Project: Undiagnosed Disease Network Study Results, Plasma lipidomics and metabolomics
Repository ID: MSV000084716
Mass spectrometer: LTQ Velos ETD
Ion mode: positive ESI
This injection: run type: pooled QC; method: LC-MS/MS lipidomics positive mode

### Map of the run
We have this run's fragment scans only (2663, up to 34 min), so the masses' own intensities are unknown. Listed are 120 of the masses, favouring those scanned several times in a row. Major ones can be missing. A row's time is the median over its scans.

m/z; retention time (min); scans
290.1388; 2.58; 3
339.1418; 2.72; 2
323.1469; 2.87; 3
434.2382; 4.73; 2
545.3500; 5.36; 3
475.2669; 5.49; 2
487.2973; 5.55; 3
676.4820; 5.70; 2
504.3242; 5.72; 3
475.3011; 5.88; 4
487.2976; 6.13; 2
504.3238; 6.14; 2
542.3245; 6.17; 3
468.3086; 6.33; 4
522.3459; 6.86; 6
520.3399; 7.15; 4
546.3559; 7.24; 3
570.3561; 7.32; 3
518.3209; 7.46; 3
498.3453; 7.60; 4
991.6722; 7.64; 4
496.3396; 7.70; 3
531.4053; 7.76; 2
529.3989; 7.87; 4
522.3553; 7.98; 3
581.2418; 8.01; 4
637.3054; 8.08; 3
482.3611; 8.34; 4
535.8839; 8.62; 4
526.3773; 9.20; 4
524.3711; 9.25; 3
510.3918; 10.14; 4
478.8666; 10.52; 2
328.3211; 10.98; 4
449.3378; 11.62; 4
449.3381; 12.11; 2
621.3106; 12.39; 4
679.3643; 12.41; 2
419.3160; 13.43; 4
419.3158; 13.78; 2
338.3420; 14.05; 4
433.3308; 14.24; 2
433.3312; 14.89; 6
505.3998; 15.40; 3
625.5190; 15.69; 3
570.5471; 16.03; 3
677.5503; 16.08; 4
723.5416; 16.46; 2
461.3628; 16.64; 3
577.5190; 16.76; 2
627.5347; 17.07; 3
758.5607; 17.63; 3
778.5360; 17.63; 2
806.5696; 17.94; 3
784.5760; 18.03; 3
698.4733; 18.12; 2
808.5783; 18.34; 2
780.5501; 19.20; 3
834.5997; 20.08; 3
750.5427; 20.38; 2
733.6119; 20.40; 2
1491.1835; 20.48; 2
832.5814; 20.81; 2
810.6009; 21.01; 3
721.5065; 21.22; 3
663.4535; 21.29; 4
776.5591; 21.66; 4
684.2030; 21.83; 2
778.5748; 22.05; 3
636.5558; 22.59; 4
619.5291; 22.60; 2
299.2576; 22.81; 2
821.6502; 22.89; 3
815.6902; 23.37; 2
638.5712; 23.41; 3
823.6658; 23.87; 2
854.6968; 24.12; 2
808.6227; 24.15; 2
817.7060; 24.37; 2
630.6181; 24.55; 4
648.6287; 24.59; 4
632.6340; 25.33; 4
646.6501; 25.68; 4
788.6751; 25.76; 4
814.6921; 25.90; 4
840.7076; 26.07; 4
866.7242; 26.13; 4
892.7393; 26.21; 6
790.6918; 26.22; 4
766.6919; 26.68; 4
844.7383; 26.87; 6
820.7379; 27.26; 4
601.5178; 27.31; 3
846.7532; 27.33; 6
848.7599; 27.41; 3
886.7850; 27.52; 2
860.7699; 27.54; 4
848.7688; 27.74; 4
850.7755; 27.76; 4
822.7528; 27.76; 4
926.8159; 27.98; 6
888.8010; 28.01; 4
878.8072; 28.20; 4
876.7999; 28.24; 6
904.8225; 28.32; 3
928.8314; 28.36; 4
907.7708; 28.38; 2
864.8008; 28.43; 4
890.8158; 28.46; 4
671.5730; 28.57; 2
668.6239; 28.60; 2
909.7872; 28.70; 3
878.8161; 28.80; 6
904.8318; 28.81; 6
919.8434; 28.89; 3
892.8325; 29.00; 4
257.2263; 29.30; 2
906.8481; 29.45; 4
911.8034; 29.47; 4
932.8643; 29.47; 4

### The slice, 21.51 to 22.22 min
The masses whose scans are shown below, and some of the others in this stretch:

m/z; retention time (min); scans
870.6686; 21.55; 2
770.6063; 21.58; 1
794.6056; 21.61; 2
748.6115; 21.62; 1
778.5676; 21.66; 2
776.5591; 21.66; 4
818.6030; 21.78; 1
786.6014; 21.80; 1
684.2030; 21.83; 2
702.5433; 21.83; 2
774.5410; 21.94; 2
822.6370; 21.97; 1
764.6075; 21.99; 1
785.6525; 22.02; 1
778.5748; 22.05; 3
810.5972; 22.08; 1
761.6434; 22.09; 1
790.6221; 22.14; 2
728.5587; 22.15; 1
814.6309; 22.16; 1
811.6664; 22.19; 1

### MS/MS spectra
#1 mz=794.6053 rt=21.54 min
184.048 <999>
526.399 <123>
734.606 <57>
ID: Best ion formula, uncertain: C46H85NO7P+.

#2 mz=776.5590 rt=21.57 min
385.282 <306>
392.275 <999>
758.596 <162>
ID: Best ion formula, uncertain: C45H79NO7P+.

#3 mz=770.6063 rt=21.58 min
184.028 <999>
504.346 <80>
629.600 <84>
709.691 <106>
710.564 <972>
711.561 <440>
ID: Best ion formula, uncertain: C44H85NO7P+.

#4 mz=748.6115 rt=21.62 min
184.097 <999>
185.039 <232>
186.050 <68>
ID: Best ion formula, uncertain: C42H85NO7P+. The selected precursor is its M+2 isotope peak.

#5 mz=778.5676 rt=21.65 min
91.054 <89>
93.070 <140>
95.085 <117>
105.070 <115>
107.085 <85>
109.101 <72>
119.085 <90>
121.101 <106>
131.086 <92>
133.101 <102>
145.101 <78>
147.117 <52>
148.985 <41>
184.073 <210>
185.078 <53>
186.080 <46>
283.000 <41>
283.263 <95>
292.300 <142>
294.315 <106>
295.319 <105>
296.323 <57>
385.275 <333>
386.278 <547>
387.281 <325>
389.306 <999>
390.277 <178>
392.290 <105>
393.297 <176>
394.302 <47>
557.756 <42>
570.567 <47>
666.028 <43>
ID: Small ions: 147.117 C11H15+, 145.101 C11H13+, 133.101 C10H13+, 131.086 C10H11+, 121.101 C9H13+, 119.085 C9H11+, 109.101 C8H13+, 107.085 C8H11+, 105.070 C8H9+, 95.085 C7H11+, 93.070 C7H9+, 91.054 C7H7+.

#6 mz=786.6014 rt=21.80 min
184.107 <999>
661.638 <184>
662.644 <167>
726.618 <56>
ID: Best ion formula, uncertain: C44H85NO8P+. A better scan would help confirm this. Much of the strong signal is not assigned to this ion.

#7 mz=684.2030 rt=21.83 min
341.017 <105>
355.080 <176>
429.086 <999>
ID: Likely siloxane background ion. A better scan would help confirm this.

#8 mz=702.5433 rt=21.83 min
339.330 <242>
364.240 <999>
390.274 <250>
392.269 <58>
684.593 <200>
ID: Best ion formula, uncertain: C39H77NO7P+. A better scan would help confirm this.

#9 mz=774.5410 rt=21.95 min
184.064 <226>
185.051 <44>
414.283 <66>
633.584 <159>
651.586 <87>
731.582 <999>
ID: Best ion formula, uncertain: C43H78NNaO7P+. A better scan would help confirm this. Much of the strong signal is not assigned to this ion.

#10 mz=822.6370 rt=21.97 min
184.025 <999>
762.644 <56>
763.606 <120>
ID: Best ion formula, uncertain: C48H89NO7P+. A better scan would help confirm this.

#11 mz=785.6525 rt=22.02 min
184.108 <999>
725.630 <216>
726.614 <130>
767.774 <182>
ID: Best ion formula, uncertain: C45H90N2O6P+. Much of the strong signal is not assigned to this ion.

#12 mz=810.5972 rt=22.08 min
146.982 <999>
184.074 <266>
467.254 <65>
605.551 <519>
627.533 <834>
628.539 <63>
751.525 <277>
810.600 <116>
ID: The ion is C44H86NNaO8P+. A better scan would help confirm this.
Assigned peaks: 146.982 C2H5NaO4P+; 467.254 C23H41NaO6P+; 605.551 C39H73O4+; 751.525 C41H77NaO8P+ loss of C3H9N; 810.600 precursor

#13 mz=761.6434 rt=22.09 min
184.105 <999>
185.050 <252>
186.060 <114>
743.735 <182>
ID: Best ion formula, uncertain: C43H88N2O6P+. The selected precursor is its M+2 isotope peak.

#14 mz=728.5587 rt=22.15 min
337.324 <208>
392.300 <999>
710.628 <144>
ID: Best ion formula, uncertain: C41H79NO7P+. A better scan would help confirm this.

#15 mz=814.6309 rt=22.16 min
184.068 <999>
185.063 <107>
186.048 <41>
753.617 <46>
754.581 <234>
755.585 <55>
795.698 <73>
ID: Best ion formula, uncertain: C46H89NO8P+. A better scan would help confirm this. Much of the strong signal is not assigned to this ion.

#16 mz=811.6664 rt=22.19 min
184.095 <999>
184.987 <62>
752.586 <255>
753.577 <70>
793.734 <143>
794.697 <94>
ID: Best ion formula, uncertain: C47H92N2O6P+. A better scan would help confirm this.

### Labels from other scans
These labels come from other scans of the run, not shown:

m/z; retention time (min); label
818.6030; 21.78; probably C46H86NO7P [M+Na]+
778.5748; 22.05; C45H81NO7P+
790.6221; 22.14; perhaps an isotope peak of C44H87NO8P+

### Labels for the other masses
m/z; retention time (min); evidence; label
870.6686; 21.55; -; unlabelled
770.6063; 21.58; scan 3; tentatively C44H85NO7P+
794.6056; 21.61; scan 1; tentatively C46H85NO7P+
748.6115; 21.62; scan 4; perhaps an isotope peak of C42H85NO7P+
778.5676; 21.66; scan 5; unlabelled
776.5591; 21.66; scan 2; tentatively C45H79NO7P+
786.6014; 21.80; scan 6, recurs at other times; tentatively C44H85NO8P+ (the spectrum may be mixed) (perhaps background, or a peak's tail)
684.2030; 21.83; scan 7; probably a siloxane background ion
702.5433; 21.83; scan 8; tentatively C39H77NO7P+
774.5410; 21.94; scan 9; tentatively C43H78NNaO7P+ (the spectrum may be mixed)
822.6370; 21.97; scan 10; tentatively C48H89NO7P+
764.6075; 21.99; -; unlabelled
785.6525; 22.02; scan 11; tentatively C45H90N2O6P+ (the spectrum may be mixed)
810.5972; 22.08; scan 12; probably C44H86NNaO8P+
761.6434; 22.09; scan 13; perhaps an isotope peak of C43H88N2O6P+
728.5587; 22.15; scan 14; tentatively C41H79NO7P+
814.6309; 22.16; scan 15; tentatively C46H89NO8P+ (the spectrum may be mixed)
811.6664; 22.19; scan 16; tentatively C47H92N2O6P+